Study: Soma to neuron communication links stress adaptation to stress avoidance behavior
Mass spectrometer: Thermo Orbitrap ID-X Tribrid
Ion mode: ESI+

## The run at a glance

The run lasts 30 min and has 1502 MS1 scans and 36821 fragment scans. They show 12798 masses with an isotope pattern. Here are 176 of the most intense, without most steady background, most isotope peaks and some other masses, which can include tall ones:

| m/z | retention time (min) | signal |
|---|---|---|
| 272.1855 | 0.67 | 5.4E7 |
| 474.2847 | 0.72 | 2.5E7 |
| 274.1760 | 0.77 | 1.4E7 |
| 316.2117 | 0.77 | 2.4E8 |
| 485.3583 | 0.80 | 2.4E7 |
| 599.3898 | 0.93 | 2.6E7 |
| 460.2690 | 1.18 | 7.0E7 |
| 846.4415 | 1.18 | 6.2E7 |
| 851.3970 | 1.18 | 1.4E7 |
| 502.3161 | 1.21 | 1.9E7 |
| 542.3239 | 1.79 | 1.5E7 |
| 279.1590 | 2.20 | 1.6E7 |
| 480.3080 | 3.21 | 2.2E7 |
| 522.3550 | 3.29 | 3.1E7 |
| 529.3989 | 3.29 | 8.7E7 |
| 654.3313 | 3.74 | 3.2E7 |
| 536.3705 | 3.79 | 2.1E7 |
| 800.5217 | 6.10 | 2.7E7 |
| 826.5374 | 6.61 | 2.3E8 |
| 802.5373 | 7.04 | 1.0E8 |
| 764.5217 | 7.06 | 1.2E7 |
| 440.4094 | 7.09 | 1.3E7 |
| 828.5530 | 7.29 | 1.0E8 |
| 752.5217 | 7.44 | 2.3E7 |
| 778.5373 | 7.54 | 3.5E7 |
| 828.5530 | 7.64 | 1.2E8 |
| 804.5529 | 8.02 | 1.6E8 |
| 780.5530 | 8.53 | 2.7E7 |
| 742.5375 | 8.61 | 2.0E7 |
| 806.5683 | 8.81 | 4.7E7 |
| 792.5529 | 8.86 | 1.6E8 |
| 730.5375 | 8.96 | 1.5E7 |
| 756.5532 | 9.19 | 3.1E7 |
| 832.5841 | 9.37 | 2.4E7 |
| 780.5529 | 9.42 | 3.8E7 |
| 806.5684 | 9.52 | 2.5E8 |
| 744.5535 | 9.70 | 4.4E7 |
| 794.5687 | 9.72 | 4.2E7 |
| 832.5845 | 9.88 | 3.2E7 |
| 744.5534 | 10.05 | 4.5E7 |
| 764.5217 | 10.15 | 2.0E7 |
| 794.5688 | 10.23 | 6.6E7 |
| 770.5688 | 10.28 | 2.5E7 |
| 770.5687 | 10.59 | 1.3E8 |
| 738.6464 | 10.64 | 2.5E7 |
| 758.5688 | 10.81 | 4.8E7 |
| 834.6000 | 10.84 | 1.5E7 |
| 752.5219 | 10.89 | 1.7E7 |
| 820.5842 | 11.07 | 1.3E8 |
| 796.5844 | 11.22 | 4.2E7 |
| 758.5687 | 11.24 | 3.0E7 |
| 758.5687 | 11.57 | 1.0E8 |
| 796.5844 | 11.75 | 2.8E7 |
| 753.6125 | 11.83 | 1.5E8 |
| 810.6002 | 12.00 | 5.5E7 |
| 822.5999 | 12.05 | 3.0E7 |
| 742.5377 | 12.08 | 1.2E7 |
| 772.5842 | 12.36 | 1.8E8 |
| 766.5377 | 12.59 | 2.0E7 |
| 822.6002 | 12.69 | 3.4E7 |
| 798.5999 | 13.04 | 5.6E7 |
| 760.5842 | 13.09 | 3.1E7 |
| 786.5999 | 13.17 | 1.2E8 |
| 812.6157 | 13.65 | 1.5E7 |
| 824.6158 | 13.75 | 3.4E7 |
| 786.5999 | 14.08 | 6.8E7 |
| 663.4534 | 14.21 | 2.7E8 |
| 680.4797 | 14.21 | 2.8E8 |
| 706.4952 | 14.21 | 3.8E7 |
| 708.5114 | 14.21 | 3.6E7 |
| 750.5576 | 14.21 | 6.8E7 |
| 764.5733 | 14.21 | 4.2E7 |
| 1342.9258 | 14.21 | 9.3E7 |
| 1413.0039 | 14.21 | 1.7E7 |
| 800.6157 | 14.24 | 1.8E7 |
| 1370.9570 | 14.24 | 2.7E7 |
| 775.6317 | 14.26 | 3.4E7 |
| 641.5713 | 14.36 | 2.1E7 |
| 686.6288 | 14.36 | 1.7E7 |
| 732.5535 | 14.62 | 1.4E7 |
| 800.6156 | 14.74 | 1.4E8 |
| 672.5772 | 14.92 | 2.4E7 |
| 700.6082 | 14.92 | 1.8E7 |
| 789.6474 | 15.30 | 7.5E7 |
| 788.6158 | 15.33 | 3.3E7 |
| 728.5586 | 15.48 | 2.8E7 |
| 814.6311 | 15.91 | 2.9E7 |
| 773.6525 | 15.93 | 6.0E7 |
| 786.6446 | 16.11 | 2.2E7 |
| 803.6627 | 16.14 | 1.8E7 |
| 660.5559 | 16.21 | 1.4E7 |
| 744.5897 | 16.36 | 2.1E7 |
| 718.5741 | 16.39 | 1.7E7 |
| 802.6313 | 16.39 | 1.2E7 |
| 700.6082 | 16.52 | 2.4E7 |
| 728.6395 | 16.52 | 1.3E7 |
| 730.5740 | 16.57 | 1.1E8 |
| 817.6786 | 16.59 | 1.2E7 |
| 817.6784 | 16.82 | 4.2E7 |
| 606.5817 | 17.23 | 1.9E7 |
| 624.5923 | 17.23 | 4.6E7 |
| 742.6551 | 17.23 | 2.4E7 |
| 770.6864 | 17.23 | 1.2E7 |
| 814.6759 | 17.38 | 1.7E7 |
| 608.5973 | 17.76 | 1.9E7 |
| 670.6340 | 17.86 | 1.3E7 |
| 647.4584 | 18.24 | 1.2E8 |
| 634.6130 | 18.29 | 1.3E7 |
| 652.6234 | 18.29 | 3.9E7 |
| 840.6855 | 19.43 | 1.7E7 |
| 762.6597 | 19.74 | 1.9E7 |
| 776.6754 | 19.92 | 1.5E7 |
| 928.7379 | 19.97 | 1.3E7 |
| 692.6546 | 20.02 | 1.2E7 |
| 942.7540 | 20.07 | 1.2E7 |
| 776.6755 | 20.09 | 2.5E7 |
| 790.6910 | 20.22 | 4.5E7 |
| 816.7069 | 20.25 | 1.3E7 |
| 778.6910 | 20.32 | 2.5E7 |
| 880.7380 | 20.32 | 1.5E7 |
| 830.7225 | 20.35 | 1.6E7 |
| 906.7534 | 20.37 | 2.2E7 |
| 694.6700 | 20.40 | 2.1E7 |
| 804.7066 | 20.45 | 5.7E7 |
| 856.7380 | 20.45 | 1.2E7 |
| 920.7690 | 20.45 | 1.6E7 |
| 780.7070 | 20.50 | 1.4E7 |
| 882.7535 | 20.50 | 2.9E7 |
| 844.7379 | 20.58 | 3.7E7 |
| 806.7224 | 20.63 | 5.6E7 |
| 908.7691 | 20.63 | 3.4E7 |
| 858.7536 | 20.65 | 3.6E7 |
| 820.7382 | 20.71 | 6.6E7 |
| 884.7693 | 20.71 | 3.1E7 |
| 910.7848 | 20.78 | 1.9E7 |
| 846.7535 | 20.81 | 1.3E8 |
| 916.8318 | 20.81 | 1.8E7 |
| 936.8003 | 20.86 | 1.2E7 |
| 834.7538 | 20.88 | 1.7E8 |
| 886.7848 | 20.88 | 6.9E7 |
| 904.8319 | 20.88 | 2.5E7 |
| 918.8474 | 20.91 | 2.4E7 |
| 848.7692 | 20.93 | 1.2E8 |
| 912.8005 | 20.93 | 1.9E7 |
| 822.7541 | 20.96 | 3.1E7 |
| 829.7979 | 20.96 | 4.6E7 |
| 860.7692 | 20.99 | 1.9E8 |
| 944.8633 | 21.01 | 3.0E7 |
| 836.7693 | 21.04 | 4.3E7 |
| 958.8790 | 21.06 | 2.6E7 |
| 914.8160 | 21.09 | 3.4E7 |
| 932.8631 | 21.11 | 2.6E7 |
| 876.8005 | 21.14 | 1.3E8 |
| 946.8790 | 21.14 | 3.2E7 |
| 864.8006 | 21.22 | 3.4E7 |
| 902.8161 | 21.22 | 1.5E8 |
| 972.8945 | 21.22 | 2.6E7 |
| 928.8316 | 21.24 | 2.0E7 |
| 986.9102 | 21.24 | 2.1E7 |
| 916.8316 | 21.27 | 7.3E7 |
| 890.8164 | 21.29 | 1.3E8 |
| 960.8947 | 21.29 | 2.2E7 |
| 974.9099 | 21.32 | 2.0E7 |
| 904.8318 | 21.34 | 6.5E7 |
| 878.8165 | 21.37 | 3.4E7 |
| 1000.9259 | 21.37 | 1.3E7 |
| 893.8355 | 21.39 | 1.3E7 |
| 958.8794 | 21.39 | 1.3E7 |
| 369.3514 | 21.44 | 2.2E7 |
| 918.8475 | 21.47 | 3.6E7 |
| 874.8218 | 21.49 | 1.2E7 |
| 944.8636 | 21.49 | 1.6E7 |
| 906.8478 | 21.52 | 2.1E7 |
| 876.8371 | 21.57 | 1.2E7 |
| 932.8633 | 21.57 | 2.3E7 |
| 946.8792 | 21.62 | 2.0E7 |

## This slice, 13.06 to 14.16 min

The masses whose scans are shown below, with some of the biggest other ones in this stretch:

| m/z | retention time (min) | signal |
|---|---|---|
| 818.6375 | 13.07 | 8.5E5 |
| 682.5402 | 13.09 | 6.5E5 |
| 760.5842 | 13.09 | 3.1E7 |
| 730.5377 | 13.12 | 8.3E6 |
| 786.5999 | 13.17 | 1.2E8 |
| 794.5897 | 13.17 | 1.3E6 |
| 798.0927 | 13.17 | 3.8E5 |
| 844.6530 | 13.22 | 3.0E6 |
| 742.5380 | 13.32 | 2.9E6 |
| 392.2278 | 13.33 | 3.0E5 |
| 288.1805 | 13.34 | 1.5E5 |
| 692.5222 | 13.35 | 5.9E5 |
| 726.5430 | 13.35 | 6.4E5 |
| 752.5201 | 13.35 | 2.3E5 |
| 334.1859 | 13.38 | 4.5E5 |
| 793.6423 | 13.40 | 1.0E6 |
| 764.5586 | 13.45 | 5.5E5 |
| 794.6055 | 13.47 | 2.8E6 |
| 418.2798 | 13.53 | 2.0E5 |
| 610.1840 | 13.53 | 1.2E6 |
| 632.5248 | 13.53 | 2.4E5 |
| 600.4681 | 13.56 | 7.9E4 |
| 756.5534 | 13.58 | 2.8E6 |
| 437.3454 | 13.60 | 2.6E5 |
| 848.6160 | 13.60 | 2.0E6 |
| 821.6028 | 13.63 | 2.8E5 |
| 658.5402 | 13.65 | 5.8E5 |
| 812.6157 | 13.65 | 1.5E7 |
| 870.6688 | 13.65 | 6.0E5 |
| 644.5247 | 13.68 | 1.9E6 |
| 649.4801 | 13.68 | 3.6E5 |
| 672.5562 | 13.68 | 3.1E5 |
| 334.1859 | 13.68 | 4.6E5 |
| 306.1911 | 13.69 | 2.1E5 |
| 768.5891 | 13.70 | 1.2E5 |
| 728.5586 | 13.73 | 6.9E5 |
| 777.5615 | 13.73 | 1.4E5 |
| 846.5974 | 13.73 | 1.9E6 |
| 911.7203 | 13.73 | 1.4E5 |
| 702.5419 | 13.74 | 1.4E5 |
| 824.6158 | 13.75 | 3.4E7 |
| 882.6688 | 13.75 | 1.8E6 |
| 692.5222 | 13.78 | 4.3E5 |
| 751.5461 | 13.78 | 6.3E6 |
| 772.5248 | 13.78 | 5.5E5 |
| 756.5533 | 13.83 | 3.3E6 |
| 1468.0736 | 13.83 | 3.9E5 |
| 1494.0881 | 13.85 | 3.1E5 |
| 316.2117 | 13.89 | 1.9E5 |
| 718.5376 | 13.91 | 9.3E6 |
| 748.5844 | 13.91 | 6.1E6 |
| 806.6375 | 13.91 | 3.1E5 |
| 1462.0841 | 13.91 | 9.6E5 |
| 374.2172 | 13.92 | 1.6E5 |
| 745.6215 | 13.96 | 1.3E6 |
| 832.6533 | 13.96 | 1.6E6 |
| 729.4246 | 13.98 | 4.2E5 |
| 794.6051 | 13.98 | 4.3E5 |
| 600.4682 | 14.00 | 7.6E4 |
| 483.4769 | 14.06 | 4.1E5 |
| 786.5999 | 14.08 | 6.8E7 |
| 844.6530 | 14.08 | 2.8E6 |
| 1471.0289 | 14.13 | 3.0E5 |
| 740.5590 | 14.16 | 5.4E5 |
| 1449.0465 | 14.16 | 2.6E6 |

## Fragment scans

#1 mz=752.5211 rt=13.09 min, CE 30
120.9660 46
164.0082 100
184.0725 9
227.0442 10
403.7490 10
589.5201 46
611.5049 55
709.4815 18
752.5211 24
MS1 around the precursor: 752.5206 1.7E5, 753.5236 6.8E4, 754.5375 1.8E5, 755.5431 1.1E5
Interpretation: The ion is C40H76NNaO8P+.

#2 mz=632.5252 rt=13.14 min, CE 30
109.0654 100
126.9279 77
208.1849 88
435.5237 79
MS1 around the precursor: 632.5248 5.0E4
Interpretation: Tentative composition C39H70NO5+. This scan alone may not settle the call. Much of the strong signal is not assigned to this ion.

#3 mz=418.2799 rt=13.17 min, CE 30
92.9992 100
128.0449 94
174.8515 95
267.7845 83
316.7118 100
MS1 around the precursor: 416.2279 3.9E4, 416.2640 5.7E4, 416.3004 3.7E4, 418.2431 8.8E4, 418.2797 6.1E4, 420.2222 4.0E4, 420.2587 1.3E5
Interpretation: Tentative composition C21H40NO7+. This ion alone may not settle the call. Much of the strong signal is not assigned to this ion. The spectrum may be mixed.

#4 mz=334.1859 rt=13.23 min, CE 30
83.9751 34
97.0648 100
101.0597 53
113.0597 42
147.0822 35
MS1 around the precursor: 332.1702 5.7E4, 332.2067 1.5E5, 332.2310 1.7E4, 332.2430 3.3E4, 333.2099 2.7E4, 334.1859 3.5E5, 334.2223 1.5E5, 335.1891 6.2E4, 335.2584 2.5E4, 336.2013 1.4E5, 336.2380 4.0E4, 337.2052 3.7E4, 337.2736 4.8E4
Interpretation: Tentative composition C15H28NO7+. This scan alone may not settle the call. (p = 0.71)

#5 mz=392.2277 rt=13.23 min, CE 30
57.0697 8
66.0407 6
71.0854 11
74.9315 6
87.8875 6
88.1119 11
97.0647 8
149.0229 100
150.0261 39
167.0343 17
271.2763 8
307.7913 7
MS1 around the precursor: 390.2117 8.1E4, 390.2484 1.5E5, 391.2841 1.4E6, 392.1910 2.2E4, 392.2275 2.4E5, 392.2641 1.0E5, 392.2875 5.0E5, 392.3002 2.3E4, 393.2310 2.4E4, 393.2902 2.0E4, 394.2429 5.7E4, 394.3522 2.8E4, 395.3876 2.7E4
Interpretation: Tentative composition C18H34NO8+. This spectrum alone may not be enough to confirm it. (p = 0.73) The spectrum may be mixed.

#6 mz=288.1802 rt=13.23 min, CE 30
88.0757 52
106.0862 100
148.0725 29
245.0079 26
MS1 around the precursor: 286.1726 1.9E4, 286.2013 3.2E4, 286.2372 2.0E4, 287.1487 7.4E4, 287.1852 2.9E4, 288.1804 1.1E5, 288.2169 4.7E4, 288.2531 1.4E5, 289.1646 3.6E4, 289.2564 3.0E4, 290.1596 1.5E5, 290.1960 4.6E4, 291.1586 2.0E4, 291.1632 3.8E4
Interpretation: Tentative composition C14H26NO5+. (p = 0.64) The spectrum may be mixed.

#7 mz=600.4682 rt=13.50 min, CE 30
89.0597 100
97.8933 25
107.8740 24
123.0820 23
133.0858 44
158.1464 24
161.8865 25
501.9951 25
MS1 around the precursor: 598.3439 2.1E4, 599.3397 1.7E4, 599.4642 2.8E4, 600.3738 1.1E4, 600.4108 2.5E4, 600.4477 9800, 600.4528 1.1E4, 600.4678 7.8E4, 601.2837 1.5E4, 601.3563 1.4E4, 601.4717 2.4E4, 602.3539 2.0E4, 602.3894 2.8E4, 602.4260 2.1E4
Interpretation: [M+NH4]+ of C30H62O10; probably Polidocanol, CCCCCCCCCCCCOCCOCCOCCOCCOCCOCCOCCOCCOCCO or a near isomer. Much of the strong signal is not assigned to this ion.

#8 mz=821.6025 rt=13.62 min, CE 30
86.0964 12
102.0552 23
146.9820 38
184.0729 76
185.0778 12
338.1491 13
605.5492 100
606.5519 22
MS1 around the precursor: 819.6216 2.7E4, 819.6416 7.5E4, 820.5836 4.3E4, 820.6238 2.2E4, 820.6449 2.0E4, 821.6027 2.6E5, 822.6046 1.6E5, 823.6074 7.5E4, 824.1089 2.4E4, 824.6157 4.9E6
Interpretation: Small ions: 102.0552 C4H8NO2+, 86.0964 C5H12N+. No confident formula. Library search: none.

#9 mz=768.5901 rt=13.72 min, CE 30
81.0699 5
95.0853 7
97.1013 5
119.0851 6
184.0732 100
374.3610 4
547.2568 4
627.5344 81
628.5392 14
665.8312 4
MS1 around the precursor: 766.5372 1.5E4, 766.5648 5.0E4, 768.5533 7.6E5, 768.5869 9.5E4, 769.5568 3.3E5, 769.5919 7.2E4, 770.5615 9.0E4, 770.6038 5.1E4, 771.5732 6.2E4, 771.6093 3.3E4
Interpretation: Tentative composition C44H83NO7P+. The spectrum may be mixed.

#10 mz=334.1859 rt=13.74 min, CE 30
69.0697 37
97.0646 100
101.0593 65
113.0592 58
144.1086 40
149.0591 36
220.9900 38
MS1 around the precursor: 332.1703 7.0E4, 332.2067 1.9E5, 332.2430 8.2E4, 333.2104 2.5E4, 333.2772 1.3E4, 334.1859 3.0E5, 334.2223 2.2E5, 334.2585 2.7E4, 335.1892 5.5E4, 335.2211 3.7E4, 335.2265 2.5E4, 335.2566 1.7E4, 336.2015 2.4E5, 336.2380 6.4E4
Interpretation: Tentative composition C15H28NO7+. (p = 0.65)

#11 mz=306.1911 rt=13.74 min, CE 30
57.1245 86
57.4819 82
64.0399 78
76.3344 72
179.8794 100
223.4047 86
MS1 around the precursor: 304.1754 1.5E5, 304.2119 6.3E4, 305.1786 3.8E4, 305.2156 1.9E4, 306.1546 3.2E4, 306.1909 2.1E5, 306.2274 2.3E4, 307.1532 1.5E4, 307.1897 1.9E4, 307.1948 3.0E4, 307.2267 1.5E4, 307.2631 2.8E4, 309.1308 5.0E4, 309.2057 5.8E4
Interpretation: Tentative composition C14H28NO6+. This scan alone may not settle the call. Much of the strong signal is not assigned to this ion.

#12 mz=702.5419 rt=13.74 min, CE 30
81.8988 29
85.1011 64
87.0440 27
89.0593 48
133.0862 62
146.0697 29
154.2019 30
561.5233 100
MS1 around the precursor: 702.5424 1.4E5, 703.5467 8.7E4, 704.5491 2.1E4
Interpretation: Losses from the precursor: C2H8NO4P to 561.5233. Tentative composition C39H77NO7P+. (p = 0.71)

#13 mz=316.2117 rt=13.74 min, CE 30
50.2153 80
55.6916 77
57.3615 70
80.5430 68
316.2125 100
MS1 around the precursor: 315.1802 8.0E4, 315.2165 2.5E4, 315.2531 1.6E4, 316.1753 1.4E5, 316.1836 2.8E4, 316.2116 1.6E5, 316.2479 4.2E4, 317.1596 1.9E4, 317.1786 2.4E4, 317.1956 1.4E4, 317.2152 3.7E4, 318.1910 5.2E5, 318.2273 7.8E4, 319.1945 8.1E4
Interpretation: Tentative composition C16H30NO5+. This scan alone may not settle the call. Much of the strong signal is not assigned to this ion. The spectrum may be mixed.

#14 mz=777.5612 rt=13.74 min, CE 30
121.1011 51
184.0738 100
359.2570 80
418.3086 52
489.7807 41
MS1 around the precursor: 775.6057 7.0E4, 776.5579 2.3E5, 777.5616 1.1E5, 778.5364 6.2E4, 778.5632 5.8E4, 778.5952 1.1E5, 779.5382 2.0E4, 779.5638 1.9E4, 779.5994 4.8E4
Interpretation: The ion is C45H79NO7P+. What was isolated is the M+1 isotope of that ion. (p = 0.95)

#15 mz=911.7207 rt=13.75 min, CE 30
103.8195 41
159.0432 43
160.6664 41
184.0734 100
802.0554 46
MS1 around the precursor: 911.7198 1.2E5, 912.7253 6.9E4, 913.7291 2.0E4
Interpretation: Likely the lipid PC 44:4 (C52H96NO8P, [M+NH4]+). (p = 0.72)

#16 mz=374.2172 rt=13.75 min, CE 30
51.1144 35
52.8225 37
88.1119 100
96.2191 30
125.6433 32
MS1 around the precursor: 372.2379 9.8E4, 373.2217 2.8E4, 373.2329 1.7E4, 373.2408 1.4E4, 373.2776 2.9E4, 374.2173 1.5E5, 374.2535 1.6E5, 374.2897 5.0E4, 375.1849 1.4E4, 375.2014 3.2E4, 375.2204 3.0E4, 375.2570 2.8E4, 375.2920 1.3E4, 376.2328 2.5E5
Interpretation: Tentative composition C18H32NO7+. This scan alone may not settle the call. Much of the strong signal is not assigned to this ion. The spectrum may be mixed.

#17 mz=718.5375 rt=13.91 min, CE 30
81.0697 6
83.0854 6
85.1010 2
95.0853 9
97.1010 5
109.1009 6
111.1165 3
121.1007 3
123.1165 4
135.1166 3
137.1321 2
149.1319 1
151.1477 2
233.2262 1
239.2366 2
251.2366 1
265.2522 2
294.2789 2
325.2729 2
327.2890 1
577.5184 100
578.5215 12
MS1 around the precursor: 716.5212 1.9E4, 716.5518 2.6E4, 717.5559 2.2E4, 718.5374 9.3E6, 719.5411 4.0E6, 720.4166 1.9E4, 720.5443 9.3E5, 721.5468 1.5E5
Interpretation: [M+H]+ of PE 34:1, C39H76NO8P (rule-based lipid annotation).

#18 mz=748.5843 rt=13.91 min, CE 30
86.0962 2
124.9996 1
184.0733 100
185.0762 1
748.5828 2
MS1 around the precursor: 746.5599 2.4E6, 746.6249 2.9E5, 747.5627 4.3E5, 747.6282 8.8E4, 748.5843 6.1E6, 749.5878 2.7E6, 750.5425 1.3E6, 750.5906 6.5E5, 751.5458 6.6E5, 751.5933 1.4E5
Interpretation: Ion C41H83NO8P+, likely [M+H]+ of C41H82NO8P; structure open. (p = 0.99) Class: Glycerophospholipids.

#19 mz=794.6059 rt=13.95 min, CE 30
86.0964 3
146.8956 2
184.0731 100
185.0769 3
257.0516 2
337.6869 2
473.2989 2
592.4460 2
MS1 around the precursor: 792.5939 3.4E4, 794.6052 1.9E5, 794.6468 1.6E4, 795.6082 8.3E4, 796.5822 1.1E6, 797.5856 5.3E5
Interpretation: ether phosphatidylcholine; PC O-38:5; C46H84NO7P; [M+H]+.

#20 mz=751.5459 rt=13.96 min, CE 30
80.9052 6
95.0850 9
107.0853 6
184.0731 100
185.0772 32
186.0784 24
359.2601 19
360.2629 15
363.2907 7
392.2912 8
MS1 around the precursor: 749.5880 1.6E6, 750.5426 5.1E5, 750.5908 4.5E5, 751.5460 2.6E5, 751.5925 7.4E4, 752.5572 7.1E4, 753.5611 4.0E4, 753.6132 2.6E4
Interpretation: The ion is C43H77NO7P+. What was isolated is the M+1 isotope of that ion. (p = 0.97)

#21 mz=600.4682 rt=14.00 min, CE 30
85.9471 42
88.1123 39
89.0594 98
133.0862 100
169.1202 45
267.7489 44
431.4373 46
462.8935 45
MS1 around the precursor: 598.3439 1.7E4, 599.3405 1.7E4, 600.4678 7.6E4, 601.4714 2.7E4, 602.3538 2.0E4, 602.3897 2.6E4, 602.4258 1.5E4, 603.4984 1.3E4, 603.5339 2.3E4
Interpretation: The ion is C30H66NO10+. (p = 0.94)

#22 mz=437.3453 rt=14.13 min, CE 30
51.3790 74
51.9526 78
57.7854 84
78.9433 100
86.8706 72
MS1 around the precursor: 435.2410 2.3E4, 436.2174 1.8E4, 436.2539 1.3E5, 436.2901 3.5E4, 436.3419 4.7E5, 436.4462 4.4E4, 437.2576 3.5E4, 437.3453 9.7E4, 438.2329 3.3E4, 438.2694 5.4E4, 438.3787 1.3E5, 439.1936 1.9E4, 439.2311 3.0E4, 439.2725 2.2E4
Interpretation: The ion is C26H46NO4+. What was isolated is the M+1 isotope of that ion.

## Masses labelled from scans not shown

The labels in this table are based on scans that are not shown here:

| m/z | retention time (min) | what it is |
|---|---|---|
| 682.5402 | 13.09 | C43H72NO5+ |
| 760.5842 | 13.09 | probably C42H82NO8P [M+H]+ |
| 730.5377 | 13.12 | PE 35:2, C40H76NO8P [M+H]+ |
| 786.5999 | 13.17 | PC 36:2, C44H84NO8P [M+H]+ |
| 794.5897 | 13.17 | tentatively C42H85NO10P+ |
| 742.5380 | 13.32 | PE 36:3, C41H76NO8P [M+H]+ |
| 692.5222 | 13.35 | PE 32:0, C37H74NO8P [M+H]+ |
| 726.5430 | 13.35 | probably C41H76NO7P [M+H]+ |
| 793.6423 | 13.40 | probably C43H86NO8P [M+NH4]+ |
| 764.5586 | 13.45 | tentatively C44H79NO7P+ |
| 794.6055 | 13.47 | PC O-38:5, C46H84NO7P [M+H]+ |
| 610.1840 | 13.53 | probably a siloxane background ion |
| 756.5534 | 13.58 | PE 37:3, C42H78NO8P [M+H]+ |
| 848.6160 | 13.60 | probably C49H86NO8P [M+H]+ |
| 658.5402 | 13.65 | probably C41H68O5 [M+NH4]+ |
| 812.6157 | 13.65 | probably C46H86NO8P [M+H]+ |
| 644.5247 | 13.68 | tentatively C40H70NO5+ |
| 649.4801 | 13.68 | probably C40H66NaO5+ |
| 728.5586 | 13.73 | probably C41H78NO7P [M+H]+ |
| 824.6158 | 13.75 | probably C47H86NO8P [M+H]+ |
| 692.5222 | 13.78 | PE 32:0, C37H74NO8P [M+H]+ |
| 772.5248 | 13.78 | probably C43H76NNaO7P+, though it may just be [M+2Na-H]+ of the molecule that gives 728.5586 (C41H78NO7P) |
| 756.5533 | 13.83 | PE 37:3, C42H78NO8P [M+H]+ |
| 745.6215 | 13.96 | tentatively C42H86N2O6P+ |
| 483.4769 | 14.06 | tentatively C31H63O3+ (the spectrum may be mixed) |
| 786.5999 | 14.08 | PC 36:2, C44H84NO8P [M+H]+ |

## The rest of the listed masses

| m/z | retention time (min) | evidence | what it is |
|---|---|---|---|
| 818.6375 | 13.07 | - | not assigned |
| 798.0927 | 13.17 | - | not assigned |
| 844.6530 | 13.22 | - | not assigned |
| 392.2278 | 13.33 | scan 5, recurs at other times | tentatively C18H34NO8+ (the spectrum may be mixed) (perhaps background, or a peak's tail) |
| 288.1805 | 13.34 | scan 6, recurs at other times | tentatively C14H26NO5+ (the spectrum may be mixed) (perhaps background, or a peak's tail) |
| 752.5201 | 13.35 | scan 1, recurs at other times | probably C40H76NNaO8P+ (perhaps background, or a peak's tail) |
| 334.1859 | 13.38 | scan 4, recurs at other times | tentatively C15H28NO7+ (perhaps background, or a peak's tail) |
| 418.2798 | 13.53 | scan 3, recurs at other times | tentatively C21H40NO7+ (the spectrum may be mixed) (perhaps background, or a peak's tail) |
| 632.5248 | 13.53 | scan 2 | tentatively C39H70NO5+ (the spectrum may be mixed) |
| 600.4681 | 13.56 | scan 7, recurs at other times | likely Polidocanol or an isomer, C30H62O10 [M+NH4]+ (the spectrum may be mixed), usually a lab contaminant (perhaps background, or a peak's tail) |
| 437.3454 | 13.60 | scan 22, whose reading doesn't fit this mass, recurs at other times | not assigned (perhaps background, or a peak's tail) |
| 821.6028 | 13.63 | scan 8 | not assigned |
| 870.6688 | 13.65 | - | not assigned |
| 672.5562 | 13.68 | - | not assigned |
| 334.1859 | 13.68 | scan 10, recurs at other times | tentatively C15H28NO7+ (perhaps background, or a peak's tail) |
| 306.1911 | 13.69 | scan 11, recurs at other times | tentatively C14H28NO6+ (the spectrum may be mixed) (perhaps background, or a peak's tail) |
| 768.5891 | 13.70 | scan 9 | tentatively C44H83NO7P+ (the spectrum may be mixed) |
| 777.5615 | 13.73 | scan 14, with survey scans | probably an isotope peak of 776.5579 |
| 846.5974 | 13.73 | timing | probably [M+Na]+ of the molecule that gives 824.6158 (C47H86NO8P) |
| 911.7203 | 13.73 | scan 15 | likely PC 44:4, C52H96NO8P [M+NH4]+ |
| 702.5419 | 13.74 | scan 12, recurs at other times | tentatively C39H77NO7P+ (perhaps background, or a peak's tail) |
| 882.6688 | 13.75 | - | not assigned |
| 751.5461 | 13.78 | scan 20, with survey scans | probably an isotope peak of 750.5425 |
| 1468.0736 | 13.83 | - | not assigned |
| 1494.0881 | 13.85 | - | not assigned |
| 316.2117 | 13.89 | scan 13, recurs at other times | tentatively C16H30NO5+ (the spectrum may be mixed) (perhaps background, or a peak's tail) |
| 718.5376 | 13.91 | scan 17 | PE 34:1, C39H76NO8P [M+H]+ |
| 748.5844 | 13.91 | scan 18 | probably C41H82NO8P [M+H]+ |
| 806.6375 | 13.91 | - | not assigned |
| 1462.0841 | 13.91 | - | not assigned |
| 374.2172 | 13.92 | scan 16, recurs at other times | tentatively C18H32NO7+ (the spectrum may be mixed) (perhaps background, or a peak's tail) |
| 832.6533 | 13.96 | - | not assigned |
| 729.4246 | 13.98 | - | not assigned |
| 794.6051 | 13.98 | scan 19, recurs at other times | PC O-38:5, C46H84NO7P [M+H]+ (perhaps background, or a peak's tail) |
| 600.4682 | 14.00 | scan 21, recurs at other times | C30H66NO10+ (perhaps background, or a peak's tail) |
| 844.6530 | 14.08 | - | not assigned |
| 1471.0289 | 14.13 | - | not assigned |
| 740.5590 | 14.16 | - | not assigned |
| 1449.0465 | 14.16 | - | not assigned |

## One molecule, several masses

- At 13.75 min, 2 masses probably come from one molecule, C47H86NO8P: 824.6158 [M+H]+ and 846.5974 [M+Na]+.